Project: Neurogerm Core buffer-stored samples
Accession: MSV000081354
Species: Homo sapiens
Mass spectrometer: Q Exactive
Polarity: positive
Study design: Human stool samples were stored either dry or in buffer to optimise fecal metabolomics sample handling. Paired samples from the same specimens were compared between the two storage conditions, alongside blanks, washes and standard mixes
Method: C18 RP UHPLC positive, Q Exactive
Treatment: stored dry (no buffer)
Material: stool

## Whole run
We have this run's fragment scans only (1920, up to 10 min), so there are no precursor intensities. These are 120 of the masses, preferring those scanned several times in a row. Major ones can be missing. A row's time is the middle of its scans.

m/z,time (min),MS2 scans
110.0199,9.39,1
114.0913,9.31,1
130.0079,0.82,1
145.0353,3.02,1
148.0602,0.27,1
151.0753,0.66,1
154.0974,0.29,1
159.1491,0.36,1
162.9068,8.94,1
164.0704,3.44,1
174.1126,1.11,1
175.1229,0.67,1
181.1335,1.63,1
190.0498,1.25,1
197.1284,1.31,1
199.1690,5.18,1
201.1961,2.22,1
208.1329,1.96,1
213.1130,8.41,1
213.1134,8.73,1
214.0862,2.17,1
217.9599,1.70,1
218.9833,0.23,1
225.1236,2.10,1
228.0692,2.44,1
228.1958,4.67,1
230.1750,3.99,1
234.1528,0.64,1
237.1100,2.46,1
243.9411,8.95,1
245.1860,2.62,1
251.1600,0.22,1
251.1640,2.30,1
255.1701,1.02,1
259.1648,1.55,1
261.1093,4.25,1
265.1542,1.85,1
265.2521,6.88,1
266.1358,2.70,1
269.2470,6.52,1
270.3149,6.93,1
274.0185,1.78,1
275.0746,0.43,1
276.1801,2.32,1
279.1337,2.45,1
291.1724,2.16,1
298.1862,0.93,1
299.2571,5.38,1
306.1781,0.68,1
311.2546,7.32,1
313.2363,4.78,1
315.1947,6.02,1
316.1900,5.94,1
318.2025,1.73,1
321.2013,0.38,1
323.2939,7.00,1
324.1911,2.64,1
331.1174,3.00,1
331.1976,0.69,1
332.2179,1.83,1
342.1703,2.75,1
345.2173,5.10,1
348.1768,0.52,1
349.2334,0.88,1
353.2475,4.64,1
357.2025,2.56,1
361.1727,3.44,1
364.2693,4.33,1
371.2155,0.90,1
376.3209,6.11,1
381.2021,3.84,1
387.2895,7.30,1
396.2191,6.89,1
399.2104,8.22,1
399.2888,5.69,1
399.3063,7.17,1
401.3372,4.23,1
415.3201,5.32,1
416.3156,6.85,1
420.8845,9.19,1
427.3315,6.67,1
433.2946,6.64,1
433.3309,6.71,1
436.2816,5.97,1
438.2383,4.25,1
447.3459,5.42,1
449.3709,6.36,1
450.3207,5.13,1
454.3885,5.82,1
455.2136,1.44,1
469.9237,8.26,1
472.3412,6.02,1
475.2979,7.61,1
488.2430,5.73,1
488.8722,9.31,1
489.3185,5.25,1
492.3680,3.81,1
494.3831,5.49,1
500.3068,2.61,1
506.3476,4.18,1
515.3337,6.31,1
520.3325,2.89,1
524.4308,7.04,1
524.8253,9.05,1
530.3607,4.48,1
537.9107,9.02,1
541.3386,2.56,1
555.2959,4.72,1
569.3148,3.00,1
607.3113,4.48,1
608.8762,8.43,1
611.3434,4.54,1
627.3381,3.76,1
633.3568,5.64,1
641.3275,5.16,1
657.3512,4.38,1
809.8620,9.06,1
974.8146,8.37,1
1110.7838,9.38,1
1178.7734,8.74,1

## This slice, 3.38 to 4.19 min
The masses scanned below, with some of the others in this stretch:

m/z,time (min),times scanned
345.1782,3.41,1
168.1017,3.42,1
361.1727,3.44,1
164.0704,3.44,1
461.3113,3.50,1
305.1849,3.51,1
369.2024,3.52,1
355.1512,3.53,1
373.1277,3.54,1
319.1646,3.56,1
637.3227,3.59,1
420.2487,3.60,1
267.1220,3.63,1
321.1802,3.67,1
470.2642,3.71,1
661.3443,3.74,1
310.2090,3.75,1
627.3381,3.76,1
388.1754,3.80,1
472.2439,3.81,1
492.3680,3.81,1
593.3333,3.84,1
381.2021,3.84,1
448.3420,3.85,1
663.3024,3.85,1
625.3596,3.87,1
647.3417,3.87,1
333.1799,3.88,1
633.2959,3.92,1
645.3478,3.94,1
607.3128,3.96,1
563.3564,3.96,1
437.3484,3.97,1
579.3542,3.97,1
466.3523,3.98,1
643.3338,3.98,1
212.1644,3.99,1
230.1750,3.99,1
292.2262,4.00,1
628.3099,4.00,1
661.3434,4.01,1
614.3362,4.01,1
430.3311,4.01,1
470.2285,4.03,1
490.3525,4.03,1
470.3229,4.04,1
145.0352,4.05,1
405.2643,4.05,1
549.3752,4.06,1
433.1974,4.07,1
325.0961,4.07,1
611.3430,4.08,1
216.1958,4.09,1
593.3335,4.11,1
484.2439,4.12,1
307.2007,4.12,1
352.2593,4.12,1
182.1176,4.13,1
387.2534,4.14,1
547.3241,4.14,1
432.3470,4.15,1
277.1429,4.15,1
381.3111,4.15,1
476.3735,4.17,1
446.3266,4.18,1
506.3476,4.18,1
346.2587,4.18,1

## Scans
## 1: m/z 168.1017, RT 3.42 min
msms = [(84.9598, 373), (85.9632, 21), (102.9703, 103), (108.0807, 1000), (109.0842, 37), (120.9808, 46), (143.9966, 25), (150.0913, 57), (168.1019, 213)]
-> Assigned ions: 150.0913 C9H12NO+, 108.0807 C7H10N+. Ion C9H14NO2+, likely [M+H]+ of C9H13NO2; structure open. Confidence 0.99.

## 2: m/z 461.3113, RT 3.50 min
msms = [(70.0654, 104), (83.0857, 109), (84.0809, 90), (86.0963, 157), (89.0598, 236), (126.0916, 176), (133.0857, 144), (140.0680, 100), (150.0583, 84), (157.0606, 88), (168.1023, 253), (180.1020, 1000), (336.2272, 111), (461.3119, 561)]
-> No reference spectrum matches. No formula scored well. Fragments with one fitting formula: 168.1023 C9H14NO2+, 133.0857 C6H13O3+, 126.0916 C7H12NO+, 89.0598 C4H9O2+, 86.0963 C5H12N+.

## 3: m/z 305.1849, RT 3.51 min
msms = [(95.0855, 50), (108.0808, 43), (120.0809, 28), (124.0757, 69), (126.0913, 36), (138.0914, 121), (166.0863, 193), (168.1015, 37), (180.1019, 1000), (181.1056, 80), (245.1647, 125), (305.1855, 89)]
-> Assigned product ions: 245.1647 C15H21N2O+, 180.1019 C10H14NO2+, 166.0863 C9H12NO2+, 138.0914 C8H12NO+, 124.0757 C7H10NO+, 95.0855 C7H11+. The ion is C17H25N2O3+. Confidence 0.98.

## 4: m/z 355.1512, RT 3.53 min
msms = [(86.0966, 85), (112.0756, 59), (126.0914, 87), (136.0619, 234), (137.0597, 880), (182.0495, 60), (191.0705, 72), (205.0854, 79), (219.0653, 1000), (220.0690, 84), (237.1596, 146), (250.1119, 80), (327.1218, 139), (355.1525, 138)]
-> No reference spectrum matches. No formula scored well. Fragments with one fitting formula: 136.0619 C5H6N5+, 126.0914 C7H12NO+, 112.0756 C6H10NO+, 86.0966 C5H12N+.

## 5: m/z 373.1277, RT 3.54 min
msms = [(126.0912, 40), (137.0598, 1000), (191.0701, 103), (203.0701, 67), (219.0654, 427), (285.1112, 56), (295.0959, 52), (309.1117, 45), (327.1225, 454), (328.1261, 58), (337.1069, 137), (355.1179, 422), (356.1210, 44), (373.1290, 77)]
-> Assigned ions: 355.1179 C20H19O6+, 327.1225 C19H19O5+, 219.0654 C12H11O4+, 137.0598 C8H9O2+. The ion is C20H21O7+. Confidence 1.00.

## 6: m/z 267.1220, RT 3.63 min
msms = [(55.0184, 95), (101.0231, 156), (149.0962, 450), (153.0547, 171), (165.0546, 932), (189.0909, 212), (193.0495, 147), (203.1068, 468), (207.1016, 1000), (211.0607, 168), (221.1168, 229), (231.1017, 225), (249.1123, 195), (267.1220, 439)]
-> Peaks explained: 207.1016 C12H15O3+, 203.1068 C13H15O2+, 165.0546 C9H9O3+. Best ion formula, uncertain: C14H19O5+. Confidence 0.79.

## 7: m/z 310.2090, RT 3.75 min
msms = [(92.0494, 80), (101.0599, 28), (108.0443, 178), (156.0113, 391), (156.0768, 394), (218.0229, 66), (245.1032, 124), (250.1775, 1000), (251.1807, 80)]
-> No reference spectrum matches. No formula scored well. Fragments with one fitting formula: 108.0443 C6H6NO+, 92.0494 C6H6N+.

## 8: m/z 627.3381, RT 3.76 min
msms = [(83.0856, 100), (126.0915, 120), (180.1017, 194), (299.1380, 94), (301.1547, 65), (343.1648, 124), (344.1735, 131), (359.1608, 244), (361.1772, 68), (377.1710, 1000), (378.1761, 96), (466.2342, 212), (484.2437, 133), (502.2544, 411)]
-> Assigned ions: 502.2544 C26H36N3O7+, 377.1710 C19H25N2O6+. Ion C33H47N4O8+, likely [M+H]+ of C33H46N4O8; structure open. Confidence 0.90. Likely class: Tetrapyrroles and derivatives.

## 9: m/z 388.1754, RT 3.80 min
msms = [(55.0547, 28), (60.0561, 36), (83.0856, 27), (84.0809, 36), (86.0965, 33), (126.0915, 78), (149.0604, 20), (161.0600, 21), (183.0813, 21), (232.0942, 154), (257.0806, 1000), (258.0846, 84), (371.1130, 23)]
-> The ion is C21H26NO6+. Confidence 0.99.

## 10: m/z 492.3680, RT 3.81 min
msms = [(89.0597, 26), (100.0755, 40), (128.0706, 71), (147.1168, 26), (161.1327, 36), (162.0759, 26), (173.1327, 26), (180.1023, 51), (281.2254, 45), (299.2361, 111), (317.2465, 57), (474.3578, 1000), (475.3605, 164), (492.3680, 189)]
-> Fragments: 474.3578 C29H48NO4+, 317.2465 C21H33O2+, 299.2361 C21H31O+, 180.1023 C10H14NO2+, 128.0706 C6H10NO2+, 100.0755 C5H10NO+. The ion is C29H50NO5+. Confidence 0.96.

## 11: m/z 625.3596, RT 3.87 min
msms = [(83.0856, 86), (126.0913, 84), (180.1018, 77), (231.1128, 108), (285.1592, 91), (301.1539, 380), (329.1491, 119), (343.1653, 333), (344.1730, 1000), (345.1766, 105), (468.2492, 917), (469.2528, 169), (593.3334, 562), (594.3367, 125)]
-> Fragment formulas: 593.3334 C33H45N4O6+, 468.2492 C26H34N3O5+, 301.1539 C17H21N2O3+. Ion C34H49N4O7+, likely [M+H]+ of C34H48N4O7; structure open. Confidence 0.98. Likely class: Tetrapyrroles and derivatives.

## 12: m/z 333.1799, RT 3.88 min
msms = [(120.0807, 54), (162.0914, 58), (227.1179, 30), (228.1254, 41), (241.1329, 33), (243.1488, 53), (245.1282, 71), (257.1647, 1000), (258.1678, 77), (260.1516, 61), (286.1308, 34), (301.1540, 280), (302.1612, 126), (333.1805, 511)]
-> Assigned ions: 301.1540 C17H21N2O3+, 257.1647 C16H21N2O+. Ion C18H25N2O4+, likely [M+H]+ of C18H24N2O4; structure open. Confidence 0.98.

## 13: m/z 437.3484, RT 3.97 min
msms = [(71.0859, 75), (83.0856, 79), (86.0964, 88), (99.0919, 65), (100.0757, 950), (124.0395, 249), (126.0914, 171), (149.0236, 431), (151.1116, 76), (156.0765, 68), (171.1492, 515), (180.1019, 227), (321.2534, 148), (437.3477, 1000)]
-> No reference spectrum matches. No formula scored well. Fragments with one fitting formula: 171.1492 C9H19N2O+, 126.0914 C7H12NO+, 124.0395 C6H6NO2+, 100.0757 C5H10NO+, 86.0964 C5H12N+.

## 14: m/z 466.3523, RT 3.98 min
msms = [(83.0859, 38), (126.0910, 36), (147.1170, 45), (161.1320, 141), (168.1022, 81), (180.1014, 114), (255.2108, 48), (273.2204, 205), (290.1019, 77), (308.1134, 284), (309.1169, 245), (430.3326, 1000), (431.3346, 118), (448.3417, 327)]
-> Ion C27H48NO5+, likely [M+H]+ of C27H47NO5; structure open. Confidence 0.80.

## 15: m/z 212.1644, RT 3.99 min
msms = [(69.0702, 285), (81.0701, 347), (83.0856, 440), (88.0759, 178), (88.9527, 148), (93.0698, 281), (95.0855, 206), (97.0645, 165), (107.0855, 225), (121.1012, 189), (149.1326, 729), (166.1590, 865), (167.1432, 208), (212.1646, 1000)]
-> Assigned product ions: 166.1590 C11H20N+, 149.1326 C11H17+. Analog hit: Dodecanedioic acid | O=C(O)CCCCCCCCCCC(=O)O | [M+H-H2O]+ | delta -0.9840 | +HN -O. That gives C12H22NO2+. Treat the relationship as a lead only.

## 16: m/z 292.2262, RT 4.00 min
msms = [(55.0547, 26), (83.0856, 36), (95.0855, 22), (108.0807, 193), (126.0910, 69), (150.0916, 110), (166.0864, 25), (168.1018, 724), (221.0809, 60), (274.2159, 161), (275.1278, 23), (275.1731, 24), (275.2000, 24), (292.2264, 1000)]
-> Peaks explained: 274.2159 C18H28NO+, 168.1018 C9H14NO2+, 108.0807 C7H10N+. The ion is C18H30NO2+. Confidence 0.99.

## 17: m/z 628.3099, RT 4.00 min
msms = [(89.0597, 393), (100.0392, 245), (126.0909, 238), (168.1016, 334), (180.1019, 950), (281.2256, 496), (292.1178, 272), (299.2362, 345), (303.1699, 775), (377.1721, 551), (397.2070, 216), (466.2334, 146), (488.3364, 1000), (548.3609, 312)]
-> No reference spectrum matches. No formula scored well. Fragments with one fitting formula: 100.0392 C4H6NO2+, 89.0597 C4H9O2+.

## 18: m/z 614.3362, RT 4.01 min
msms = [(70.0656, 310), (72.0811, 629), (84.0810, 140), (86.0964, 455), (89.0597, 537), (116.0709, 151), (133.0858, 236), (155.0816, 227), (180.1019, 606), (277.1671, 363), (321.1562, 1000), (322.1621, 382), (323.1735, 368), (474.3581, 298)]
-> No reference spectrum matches. No formula scored well. Fragments with one fitting formula: 133.0858 C6H13O3+, 89.0597 C4H9O2+, 86.0964 C5H12N+, 72.0811 C4H10N+, 70.0656 C4H8N+.

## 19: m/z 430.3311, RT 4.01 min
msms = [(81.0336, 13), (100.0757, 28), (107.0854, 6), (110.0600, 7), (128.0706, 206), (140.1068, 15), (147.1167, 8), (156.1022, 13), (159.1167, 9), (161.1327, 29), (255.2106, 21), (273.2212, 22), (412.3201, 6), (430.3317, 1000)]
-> Elutes with scan 14, and the two masses fit one molecule, C27H47NO5, as [M+H]+ there and [M+H-2H2O]+ here. So this ion is probably C27H44NO3+.

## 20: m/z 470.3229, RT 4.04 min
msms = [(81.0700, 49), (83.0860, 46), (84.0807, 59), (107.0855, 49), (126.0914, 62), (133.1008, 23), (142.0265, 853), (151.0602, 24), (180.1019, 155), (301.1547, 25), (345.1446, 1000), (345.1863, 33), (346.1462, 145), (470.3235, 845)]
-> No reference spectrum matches. No formula scored well. Fragments with one fitting formula: 126.0914 C7H12NO+, 84.0807 C5H10N+.

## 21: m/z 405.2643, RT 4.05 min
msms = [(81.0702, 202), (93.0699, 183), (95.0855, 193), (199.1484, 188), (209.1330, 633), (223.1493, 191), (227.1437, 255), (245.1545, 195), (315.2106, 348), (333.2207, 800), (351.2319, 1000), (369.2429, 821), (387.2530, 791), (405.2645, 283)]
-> Fragment formulas: 369.2429 C24H33O3+, 351.2319 C24H31O2+, 333.2207 C24H29O+. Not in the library, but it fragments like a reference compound (CC(CCC(=O)O)C1CCC2C3C(=O)C(O)C4CC(O)CCC4(C)C3CCC12C) offset by -2.0157 = -H2. So [M+H]+ of C24H36O5. The formula is firmer than the structure.

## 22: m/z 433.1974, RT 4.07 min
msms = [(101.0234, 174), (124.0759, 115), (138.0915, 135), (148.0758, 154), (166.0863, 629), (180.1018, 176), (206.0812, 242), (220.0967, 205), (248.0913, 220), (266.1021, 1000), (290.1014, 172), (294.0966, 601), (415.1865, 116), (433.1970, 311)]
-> Assigned product ions: 294.0966 C14H16NO6+, 266.1021 C13H16NO5+, 206.0812 C11H12NO3+, 166.0863 C9H12NO2+. The ion is C22H29N2O7+. Confidence 0.98.

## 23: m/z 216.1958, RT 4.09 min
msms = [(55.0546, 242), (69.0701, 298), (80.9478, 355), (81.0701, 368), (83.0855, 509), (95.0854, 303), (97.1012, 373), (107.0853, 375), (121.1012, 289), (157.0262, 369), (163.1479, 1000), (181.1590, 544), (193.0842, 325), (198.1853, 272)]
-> Peaks explained: 181.1590 C12H21O+, 163.1479 C12H19+, 107.0853 C8H11+, 83.0855 C6H11+. The ion is C12H26NO2+. Confidence 1.00.
Ranked candidates for C12H25NO2 [M+H]+: 12-hydroxydodecanamide, NC(=O)CCCCCCCCCCCO: 0.15; 3-hydroxydodecanamide, CCCCCCCCCC(O)CC(N)=O: 0.07; something else: 0.78

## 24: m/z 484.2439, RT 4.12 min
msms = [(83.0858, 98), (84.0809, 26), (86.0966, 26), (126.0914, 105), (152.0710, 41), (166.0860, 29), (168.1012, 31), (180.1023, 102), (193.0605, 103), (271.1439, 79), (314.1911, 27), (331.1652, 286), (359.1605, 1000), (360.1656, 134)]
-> Fragments: 359.1605 C19H23N2O5+, 331.1652 C18H23N2O4+, 193.0605 C9H9N2O3+, 126.0914 C7H12NO+. The ion is C26H34N3O6+. Confidence 0.98. Likely class: Tetrapyrroles and derivatives.

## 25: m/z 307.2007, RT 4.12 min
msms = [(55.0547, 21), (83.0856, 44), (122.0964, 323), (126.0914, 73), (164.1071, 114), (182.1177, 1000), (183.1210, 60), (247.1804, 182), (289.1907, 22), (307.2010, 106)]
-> Assigned ions: 247.1804 C15H23N2O+, 182.1177 C10H16NO2+, 164.1071 C10H14NO+, 122.0964 C8H12N+. Best ion formula, uncertain: C17H27N2O3+. Confidence 0.51.

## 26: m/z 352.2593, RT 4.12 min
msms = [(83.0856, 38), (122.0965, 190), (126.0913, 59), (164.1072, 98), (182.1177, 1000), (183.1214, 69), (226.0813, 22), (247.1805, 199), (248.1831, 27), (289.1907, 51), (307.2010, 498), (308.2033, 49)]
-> Peaks explained: 307.2010 C17H27N2O3+, 247.1805 C15H23N2O+, 182.1177 C10H16NO2+, 164.1072 C10H14NO+, 126.0913 C7H12NO+, 122.0965 C8H12N+. Best ion formula, uncertain: C19H34N3O3+. Confidence 0.82.

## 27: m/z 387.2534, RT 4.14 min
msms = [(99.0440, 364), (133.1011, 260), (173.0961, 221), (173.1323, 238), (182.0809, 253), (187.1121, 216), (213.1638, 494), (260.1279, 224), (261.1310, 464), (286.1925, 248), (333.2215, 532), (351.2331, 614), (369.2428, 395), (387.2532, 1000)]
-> Assigned ions: 351.2331 C24H31O2+, 333.2215 C24H29O+, 213.1638 C16H21+. The ion is C24H35O4+. Confidence 0.98.

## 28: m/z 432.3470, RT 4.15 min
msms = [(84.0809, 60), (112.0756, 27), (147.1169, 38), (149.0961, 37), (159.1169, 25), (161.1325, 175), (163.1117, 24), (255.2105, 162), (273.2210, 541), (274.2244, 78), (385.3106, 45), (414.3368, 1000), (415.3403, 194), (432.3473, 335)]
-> Assigned ions: 414.3368 C27H44NO2+, 273.2210 C19H29O+, 161.1325 C12H17+. Level 3: related to the [M+H]+ ion of 22,26-Imino-5alpha-cholestan-3beta,16beta-diol, CC1CCC(C(C)C2C(O)CC3C4CCC5CC(O)CCC5(C)C4CCC32C)NC1, with +O -H2 (+13.9793 Da). That gives C27H45NO3 ([M+H]+). The link is tentative.

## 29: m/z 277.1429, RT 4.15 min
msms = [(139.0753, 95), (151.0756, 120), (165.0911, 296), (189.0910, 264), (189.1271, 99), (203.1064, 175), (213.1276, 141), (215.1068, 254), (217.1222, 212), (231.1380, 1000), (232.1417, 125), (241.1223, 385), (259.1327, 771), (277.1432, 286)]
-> Assigned ions: 259.1327 C16H19O3+, 241.1223 C16H17O2+, 231.1380 C15H19O2+, 215.1068 C14H15O2+, 189.0910 C12H13O2+, 165.0911 C10H13O2+. Ion C16H21O4+, likely [M+H]+ of C16H20O4; structure open. Confidence 0.85.
Ranked candidates: CC1=C(C)C(=O)C(CCC2(C)CCC(=O)O2)=C(C)C1=O as [M+H]+: 0.21; CC(=CCC1=C(C)C(=O)C(C)=C(C)C1=O)CCC(=O)O as [M+H]+: 0.16; Tocopheronic acid, CC1=C(C)C(=O)C(CCC(C)(O)CCC(=O)O)=C(C)C1=O as [M+H-H2O]+: 0.07; something else: 0.56

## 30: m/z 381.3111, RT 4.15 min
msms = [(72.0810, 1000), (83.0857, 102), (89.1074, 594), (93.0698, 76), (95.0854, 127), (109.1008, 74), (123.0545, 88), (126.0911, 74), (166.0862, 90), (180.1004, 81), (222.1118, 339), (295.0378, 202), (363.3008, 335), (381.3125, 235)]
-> Fragment formulas: 363.3008 C22H39N2O2+, 89.1074 C4H13N2+, 72.0810 C4H10N+. Best ion formula, uncertain: C22H41N2O3+. Confidence 0.83.

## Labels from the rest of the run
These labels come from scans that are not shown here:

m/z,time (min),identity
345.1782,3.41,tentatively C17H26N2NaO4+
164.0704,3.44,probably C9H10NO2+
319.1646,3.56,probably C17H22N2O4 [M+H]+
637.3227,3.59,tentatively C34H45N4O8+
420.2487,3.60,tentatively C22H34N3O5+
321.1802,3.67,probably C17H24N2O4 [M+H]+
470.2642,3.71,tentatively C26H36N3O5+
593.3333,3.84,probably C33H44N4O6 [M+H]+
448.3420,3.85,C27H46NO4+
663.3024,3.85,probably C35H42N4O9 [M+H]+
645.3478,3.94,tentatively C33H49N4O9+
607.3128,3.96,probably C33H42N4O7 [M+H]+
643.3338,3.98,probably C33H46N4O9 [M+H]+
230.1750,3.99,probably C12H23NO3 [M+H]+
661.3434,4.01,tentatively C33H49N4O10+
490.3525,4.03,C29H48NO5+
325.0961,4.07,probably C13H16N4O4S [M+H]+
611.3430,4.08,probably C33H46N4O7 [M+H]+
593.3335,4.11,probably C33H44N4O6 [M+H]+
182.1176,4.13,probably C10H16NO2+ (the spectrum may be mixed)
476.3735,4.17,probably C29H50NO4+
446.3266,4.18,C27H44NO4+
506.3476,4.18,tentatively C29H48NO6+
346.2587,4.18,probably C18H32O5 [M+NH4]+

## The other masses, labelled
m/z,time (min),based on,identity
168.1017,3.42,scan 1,probably C9H13NO2 [M+H]+
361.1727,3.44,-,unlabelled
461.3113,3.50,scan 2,unlabelled
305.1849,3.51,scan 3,C17H25N2O3+
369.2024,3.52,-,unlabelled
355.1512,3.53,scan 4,unlabelled
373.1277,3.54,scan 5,C20H21O7+
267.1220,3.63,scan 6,tentatively C14H19O5+
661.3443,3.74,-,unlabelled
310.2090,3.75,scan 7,unlabelled
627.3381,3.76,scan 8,probably C33H46N4O8 [M+H]+
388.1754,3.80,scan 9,C21H26NO6+
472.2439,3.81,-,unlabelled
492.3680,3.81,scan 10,C29H50NO5+
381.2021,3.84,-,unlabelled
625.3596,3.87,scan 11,probably C34H48N4O7 [M+H]+
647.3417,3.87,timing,probably [M+Na]+ of the molecule that gives 625.3596 (C34H48N4O7)
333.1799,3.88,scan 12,probably C18H24N2O4 [M+H]+
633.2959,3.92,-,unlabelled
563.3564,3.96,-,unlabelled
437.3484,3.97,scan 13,unlabelled
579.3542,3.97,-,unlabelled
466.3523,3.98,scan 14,probably C27H47NO5 [M+H]+
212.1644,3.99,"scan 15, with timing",probably [M+H-H2O]+ of the molecule that gives 230.1750 (C12H23NO3)
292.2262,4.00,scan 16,C18H30NO2+
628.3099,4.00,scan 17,unlabelled
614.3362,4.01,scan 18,unlabelled
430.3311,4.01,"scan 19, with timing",probably [M+H-2H2O]+ of the molecule that gives 466.3523 (C27H47NO5)
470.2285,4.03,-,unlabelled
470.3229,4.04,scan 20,unlabelled
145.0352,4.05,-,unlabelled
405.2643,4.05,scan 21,probably C24H36O5 [M+H]+
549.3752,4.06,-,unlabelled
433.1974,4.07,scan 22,C22H29N2O7+
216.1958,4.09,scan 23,C12H26NO2+
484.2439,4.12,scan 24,C26H34N3O6+
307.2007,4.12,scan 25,tentatively C17H27N2O3+
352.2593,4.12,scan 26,tentatively C19H34N3O3+
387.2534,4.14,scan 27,C24H35O4+
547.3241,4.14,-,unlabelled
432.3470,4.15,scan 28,probably C27H45NO3 [M+H]+
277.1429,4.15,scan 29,probably C16H20O4 [M+H]+
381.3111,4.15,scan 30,tentatively C22H41N2O3+

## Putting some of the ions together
- At 3.87 min, 2 masses probably come from one molecule, C34H48N4O7: 625.3596 [M+H]+ and 647.3417 [M+Na]+.
- At 3.98 min, 2 masses probably come from one molecule, C27H47NO5: 466.3523 [M+H]+ and 430.3311 [M+H-2H2O]+.
- At 3.99 min, 2 masses probably come from one molecule, C12H23NO3: 230.1750 [M+H]+ and 212.1644 [M+H-H2O]+.